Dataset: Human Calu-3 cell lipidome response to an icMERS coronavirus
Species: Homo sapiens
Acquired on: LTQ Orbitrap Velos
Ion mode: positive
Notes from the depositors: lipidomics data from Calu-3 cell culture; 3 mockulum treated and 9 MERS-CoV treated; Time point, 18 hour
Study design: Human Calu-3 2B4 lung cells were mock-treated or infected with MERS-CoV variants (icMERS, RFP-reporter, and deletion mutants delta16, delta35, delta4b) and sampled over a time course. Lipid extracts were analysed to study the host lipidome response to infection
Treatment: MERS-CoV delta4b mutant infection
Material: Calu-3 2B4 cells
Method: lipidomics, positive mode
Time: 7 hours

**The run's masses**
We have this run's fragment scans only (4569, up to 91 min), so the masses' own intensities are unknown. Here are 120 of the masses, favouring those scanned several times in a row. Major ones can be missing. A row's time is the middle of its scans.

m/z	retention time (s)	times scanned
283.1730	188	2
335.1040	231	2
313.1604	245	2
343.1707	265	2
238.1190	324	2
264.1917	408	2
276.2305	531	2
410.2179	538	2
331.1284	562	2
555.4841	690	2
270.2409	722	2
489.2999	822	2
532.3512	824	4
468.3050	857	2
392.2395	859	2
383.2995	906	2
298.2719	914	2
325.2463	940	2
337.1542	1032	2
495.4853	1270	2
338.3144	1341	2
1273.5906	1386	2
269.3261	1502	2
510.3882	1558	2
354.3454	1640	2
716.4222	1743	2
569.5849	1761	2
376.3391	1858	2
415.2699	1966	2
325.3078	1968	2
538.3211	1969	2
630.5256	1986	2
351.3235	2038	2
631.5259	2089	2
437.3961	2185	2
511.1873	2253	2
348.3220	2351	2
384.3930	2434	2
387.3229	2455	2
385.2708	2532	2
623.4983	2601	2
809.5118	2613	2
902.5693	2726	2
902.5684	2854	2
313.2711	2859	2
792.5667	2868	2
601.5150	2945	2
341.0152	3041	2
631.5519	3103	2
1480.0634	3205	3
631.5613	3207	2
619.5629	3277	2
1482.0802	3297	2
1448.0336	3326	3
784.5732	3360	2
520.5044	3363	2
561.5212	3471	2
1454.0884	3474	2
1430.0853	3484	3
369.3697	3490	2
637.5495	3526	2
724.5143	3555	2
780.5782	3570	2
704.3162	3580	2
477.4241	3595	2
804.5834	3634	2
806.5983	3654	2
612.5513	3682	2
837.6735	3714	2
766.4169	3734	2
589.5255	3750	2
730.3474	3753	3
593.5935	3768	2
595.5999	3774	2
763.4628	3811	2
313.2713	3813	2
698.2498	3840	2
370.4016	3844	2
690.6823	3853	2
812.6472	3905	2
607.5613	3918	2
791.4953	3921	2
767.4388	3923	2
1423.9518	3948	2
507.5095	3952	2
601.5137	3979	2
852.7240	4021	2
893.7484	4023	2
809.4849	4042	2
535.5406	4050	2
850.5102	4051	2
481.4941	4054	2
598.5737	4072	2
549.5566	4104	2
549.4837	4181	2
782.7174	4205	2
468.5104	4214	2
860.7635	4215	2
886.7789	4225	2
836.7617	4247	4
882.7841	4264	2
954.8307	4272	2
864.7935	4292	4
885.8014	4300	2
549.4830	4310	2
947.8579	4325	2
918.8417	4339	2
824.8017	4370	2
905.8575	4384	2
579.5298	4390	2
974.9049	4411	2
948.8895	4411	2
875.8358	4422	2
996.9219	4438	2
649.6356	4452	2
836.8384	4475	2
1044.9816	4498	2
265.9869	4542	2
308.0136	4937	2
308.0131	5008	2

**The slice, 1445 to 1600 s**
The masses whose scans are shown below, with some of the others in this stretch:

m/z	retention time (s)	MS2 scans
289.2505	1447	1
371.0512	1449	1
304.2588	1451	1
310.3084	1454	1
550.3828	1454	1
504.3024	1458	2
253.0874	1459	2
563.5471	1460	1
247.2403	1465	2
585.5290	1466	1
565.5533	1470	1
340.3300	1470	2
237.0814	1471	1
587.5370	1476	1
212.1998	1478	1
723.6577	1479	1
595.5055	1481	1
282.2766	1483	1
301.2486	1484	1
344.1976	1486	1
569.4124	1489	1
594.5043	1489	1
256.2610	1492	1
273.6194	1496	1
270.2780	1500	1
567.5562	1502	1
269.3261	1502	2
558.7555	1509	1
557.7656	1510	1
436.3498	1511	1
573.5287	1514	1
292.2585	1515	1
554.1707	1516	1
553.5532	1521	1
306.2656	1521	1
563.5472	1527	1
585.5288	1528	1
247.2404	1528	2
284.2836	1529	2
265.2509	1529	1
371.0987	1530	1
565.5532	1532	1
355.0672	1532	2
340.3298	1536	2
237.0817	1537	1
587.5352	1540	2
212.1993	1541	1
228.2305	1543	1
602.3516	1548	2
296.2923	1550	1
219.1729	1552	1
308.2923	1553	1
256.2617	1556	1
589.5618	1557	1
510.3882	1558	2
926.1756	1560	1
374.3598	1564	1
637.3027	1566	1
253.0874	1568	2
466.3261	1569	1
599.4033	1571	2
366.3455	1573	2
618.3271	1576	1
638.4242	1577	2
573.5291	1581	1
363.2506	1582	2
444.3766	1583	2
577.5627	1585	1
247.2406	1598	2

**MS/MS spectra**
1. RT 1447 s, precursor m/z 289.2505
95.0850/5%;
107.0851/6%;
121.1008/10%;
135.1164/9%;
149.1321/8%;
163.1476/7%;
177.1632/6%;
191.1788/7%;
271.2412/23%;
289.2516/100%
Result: C20H33O+; most likely C20H32O as [M+H]+. No structure assigned. Confidence 0.80.
Assigned peaks: 95.0850: C7H11+ | 107.0851: C8H11+ | 121.1008: C9H13+ | 135.1164: C10H15+ | 149.1321: C11H17+ | 163.1476: C12H19+ | 177.1632: C13H21+ | 191.1788: C14H23+ | 271.2412: C20H31+ | 289.2516: C20H33O+ precursor

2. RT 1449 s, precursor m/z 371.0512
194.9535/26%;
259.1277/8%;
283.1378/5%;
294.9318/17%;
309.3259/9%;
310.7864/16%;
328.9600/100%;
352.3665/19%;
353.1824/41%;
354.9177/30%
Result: Reads as metal adduct ion. A better scan would help confirm this. Confidence 0.76.

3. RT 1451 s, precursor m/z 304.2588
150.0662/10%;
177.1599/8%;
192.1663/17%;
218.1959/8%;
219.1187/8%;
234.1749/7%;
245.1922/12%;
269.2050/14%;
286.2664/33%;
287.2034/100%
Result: Composition C18H35NNaO+; not identified further. This ion alone may not settle the call. Some main peaks are unassigned, so the spectrum may be mixed.

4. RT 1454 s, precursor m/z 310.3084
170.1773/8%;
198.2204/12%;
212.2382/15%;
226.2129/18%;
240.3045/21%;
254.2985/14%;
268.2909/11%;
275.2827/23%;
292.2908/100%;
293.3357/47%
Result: Best ion formula, uncertain: C20H40NO+. A better scan would help confirm this. Some main peaks are unassigned, so the spectrum may be mixed.

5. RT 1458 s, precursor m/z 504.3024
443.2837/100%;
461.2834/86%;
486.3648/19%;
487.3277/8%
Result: Composition C23H48NNaO7P+; not identified further. A better scan would help confirm this.

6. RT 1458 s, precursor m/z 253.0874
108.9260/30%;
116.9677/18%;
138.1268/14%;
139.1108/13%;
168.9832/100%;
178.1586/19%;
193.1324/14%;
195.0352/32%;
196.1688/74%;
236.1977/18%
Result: No confident formula. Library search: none.

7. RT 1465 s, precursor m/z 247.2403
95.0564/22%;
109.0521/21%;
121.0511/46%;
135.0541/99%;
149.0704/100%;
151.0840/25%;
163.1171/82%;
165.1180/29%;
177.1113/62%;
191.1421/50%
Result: Composition C18H31+; not identified further. A better scan would help confirm this. Some main peaks are unassigned, so the spectrum may be mixed.

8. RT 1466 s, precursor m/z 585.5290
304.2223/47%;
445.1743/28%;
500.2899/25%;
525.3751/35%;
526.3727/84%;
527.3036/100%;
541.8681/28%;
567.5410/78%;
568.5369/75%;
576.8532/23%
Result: Composition C36H70N2NaO2+; not identified further. This ion alone may not settle the call. Some main peaks are unassigned, so the spectrum may be mixed.

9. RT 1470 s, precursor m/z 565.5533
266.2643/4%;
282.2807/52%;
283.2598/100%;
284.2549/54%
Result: Best ion formula, uncertain: C36H71N2O2+. What was isolated is the M+2 isotope of that ion.

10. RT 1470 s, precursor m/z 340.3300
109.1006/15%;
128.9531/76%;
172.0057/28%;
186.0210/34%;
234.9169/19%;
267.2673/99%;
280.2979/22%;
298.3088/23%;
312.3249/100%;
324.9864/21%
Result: Low-mass fragments fit 109.1006 C8H13+. No confident formula. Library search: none.

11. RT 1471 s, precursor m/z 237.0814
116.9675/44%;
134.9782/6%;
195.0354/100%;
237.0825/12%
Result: Reads as inorganic or metal-containing ion. Confidence 0.93.

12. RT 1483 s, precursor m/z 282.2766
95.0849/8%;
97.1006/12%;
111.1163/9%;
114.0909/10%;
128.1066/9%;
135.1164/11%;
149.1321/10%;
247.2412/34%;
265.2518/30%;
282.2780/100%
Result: Composition C18H36NO+; not identified further. Confidence 1.00. Likely class: Fatty Acyls.
Assigned peaks: 95.0849: C7H11+ | 97.1006: C7H13+ | 111.1163: C8H15+ | 114.0909: C6H12NO+ | 128.1066: C7H14NO+ | 135.1164: C10H15+ | 149.1321: C11H17+ | 247.2412: C18H31+ | 265.2518: C18H33O+ | 282.2780: C18H36NO+ precursor

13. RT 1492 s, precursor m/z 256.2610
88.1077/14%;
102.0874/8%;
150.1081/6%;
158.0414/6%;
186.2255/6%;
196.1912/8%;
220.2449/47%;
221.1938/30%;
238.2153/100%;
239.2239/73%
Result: Best ion formula, uncertain: C16H34NO+. A better scan would help confirm this. Some main peaks are unassigned, so the spectrum may be mixed.

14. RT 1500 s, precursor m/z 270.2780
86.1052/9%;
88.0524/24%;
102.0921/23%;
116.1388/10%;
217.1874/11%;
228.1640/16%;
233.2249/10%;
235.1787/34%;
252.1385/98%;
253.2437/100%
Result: Best ion formula, uncertain: C17H36NO+. A better scan would help confirm this. Some main peaks are unassigned, so the spectrum may be mixed.

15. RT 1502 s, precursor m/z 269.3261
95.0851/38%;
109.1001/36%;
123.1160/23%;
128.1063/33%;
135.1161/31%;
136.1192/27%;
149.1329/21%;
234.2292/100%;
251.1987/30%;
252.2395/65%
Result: No confident formula. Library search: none.

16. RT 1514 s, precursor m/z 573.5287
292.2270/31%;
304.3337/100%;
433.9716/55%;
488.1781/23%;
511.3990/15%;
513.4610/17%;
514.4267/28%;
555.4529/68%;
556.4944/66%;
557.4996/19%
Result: Composition C35H70N2NaO2+; not identified further. This ion alone may not settle the call.

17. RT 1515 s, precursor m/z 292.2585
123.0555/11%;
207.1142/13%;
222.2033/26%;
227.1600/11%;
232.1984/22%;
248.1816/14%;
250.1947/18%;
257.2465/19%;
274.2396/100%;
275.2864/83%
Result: Best ion formula, uncertain: C17H35NNaO+. This ion alone may not settle the call. Some main peaks are unassigned, so the spectrum may be mixed.

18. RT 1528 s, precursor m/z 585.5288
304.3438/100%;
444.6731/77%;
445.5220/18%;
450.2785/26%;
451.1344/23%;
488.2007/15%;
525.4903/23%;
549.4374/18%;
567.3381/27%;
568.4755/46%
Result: Composition C36H70N2NaO2+; not identified further. This ion alone may not settle the call. Some main peaks are unassigned, so the spectrum may be mixed.

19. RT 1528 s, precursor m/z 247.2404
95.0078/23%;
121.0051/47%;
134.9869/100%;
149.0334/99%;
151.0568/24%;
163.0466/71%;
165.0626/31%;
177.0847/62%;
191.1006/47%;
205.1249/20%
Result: Composition C18H31+; not identified further. A better scan would help confirm this. Some main peaks are unassigned, so the spectrum may be mixed.

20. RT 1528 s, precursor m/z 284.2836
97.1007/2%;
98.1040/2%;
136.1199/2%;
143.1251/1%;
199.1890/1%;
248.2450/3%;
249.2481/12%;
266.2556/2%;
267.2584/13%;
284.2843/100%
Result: Losses from the precursor: NH3 to 267.2584, H2O + NH3 to 249.2481. No confident formula. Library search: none.

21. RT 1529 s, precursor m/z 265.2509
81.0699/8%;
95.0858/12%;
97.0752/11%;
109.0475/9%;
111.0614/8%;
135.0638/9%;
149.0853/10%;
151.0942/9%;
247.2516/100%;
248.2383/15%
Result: Composition C18H33O+; not identified further. A better scan would help confirm this. Some main peaks are unassigned, so the spectrum may be mixed.

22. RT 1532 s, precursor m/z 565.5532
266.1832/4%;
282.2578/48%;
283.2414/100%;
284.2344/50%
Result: Best ion formula, uncertain: C36H71N2O2+. What was isolated is the M+2 isotope of that ion. Confidence 0.70.

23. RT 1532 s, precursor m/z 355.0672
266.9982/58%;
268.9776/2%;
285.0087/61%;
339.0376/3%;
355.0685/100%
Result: Reads as siloxane background ion. Confidence 0.95.

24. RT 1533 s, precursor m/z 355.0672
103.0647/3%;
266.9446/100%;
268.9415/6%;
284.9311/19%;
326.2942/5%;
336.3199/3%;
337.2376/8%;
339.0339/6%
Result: Reads as siloxane background ion. A better scan would help confirm this. Confidence 0.93.

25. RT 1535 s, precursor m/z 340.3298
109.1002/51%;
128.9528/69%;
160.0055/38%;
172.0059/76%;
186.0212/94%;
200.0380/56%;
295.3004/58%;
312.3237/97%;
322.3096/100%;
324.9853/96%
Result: Low-mass fragments fit 109.1002 C8H13+. No confident formula. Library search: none.

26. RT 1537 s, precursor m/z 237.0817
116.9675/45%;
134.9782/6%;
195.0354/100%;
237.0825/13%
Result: Reads as inorganic or metal-containing ion. Confidence 0.93.

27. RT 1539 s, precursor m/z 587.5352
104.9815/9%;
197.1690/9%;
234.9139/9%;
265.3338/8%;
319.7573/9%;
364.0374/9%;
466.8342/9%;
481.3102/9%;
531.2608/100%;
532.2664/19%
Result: Best ion formula, uncertain: C39H71O3+. This ion alone may not settle the call.

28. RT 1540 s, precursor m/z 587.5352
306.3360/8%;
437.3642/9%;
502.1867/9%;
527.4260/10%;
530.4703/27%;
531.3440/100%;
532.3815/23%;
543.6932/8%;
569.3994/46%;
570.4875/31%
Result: Best ion formula, uncertain: C39H71O3+. This ion alone may not settle the call. Some main peaks are unassigned, so the spectrum may be mixed.

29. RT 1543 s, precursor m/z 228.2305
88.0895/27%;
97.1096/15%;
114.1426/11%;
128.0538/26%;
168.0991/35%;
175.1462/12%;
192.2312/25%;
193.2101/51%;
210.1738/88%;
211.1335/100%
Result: Best ion formula, uncertain: C14H30NO+. Some main peaks are unassigned, so the spectrum may be mixed.

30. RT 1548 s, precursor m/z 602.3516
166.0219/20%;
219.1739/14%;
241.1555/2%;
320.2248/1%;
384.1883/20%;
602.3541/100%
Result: [M+Na]+ of C34H49N3O5, probably Cn1c(=O)n(Cc2cc(C(C)(C)C)c(O)c(C(C)(C)C)c2)c(=O)n(Cc2cc(C(C)(C)C)c(O)c(C(C)(C)C)c2)c1=O. Confidence 0.77. Likely class: Benzene and substituted derivatives.
Assigned peaks: 166.0219: C4H5N3NaO3+ | 219.1739: C15H23O+ (piece *Cc1cc(C(C)(C)C)c(O)c(C(C)(C)C)c1) | 241.1555: C15H22NaO+ | 384.1883: C19H27N3NaO4+ | 602.3541: C34H49N3NaO5+ precursor
Possible structures for C34H49N3O5 [M+Na]+ (probability): Cn1c(=O)n(Cc2cc(C(C)(C)C)c(O)c(C(C)(C)C)c2)c(=O)n(Cc2cc(C(C)(C)C)c(O)c(C(C)(C)C)c2)c1=O (0.77) | not listed (0.23)

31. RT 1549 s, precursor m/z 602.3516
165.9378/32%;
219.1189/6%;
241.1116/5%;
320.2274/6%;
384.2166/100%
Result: [M+Na]+ of C34H49N3O5, probably Cn1c(=O)n(Cc2cc(C(C)(C)C)c(O)c(C(C)(C)C)c2)c(=O)n(Cc2cc(C(C)(C)C)c(O)c(C(C)(C)C)c2)c1=O. Confidence 0.73. Likely class: Benzene and substituted derivatives. A better scan would help confirm this.
Assigned peaks: 384.2166: C23H30NO4+
Possible structures for C34H49N3O5 [M+Na]+ (probability): Cn1c(=O)n(Cc2cc(C(C)(C)C)c(O)c(C(C)(C)C)c2)c(=O)n(Cc2cc(C(C)(C)C)c(O)c(C(C)(C)C)c2)c1=O (0.73) | not listed (0.27)

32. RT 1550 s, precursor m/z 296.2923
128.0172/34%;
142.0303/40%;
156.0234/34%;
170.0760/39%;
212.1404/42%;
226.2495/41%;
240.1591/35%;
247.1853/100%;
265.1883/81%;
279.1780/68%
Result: Best ion formula, uncertain: C19H38NO+. A better scan would help confirm this. Some main peaks are unassigned, so the spectrum may be mixed.

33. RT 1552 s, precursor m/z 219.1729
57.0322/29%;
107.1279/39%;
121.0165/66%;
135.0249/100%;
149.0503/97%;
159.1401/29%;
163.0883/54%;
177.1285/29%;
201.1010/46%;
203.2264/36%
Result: Best ion formula, uncertain: C15H23O+. A better scan would help confirm this. Some main peaks are unassigned, so the spectrum may be mixed.

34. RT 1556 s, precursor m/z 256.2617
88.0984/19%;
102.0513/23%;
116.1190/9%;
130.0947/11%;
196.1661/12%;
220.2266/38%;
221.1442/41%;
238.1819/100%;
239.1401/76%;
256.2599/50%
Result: Best ion formula, uncertain: C16H34NO+. A better scan would help confirm this. Some main peaks are unassigned, so the spectrum may be mixed.

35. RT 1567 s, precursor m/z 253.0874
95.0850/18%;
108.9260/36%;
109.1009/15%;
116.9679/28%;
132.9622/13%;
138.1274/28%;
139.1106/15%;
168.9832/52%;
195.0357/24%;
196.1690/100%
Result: Low-mass fragments fit 109.1009 C8H13+, 95.0850 C7H11+. No confident formula. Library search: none.

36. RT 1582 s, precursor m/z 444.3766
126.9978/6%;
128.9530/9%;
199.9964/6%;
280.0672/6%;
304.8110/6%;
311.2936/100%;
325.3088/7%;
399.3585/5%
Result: Tentative formulas, best first: C24H50N3O4+ 0.50. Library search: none.

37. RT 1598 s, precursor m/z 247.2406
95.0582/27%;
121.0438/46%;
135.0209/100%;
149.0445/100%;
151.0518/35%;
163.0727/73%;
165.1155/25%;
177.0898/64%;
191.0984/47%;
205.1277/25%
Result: Composition C18H31+; not identified further. A better scan would help confirm this. Some main peaks are unassigned, so the spectrum may be mixed.

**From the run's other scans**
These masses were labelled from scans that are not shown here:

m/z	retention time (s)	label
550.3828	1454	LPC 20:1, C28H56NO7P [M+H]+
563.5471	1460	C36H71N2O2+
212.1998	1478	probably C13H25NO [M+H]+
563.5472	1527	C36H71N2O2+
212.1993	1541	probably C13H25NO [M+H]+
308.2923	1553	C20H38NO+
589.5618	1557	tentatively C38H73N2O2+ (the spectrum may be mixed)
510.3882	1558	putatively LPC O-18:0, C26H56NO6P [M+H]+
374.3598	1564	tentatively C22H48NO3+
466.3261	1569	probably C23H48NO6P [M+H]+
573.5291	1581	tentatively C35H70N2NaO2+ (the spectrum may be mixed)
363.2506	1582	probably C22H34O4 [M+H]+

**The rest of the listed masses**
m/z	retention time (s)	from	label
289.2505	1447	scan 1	probably C20H32O [M+H]+
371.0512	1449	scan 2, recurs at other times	probably a metal adduct ion (perhaps background, or a peak's tail)
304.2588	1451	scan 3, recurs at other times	probably C18H35NNaO+ (the spectrum may be mixed) (perhaps background, or a peak's tail)
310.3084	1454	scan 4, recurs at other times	tentatively C20H40NO+ (the spectrum may be mixed) (perhaps background, or a peak's tail)
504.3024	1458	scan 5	probably C23H48NNaO7P+
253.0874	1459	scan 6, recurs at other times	no label (perhaps background, or a peak's tail)
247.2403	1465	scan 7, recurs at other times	probably C18H31+ (the spectrum may be mixed) (perhaps background, or a peak's tail)
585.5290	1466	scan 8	probably C36H70N2NaO2+ (the spectrum may be mixed)
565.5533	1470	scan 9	perhaps an isotope peak of C36H71N2O2+
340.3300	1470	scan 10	no label
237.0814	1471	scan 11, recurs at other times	probably an inorganic or metal-containing ion (perhaps background, or a peak's tail)
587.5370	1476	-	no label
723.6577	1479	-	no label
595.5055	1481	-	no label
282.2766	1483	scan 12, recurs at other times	C18H36NO+ (perhaps background, or a peak's tail)
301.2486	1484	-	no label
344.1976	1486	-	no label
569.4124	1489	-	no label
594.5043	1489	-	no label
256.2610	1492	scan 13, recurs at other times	tentatively C16H34NO+ (the spectrum may be mixed) (perhaps background, or a peak's tail)
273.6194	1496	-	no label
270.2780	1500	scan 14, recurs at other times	tentatively C17H36NO+ (the spectrum may be mixed) (perhaps background, or a peak's tail)
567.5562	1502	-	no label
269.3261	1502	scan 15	no label
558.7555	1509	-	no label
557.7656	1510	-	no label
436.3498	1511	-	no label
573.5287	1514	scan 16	probably C35H70N2NaO2+
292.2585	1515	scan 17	tentatively C17H35NNaO+ (the spectrum may be mixed)
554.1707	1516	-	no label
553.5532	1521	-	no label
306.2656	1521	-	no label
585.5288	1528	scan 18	probably C36H70N2NaO2+ (the spectrum may be mixed)
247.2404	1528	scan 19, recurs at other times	probably C18H31+ (the spectrum may be mixed) (perhaps background, or a peak's tail)
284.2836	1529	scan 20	no label
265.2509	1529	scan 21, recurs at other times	probably C18H33O+ (the spectrum may be mixed) (perhaps background, or a peak's tail)
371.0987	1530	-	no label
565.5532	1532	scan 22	perhaps an isotope peak of C36H71N2O2+
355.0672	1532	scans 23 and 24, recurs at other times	probably a siloxane background ion (perhaps background, or a peak's tail)
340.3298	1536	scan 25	no label
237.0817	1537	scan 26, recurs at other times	probably an inorganic or metal-containing ion (perhaps background, or a peak's tail)
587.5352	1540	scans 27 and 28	tentatively C39H71O3+
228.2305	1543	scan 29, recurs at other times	tentatively C14H30NO+ (the spectrum may be mixed) (perhaps background, or a peak's tail)
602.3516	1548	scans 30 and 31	likely Cn1c(=O)n(Cc2cc(C(C)(C)C)c(O)c(C(C)(C)C)c2)c(=O)n(Cc2cc(C(C)(C)C)c(O)c(C(C)(C)C)c2)c1=O, C34H49N3O5 [M+Na]+, usually a lab contaminant
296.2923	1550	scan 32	tentatively C19H38NO+ (the spectrum may be mixed)
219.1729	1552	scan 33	tentatively C15H23O+ (the spectrum may be mixed)
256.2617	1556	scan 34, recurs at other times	tentatively C16H34NO+ (the spectrum may be mixed) (perhaps background, or a peak's tail)
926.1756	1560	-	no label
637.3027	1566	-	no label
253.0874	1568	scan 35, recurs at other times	no label (perhaps background, or a peak's tail)
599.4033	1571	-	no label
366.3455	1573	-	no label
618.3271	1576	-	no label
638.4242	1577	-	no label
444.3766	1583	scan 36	no label
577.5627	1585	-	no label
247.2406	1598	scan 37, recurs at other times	probably C18H31+ (the spectrum may be mixed) (perhaps background, or a peak's tail)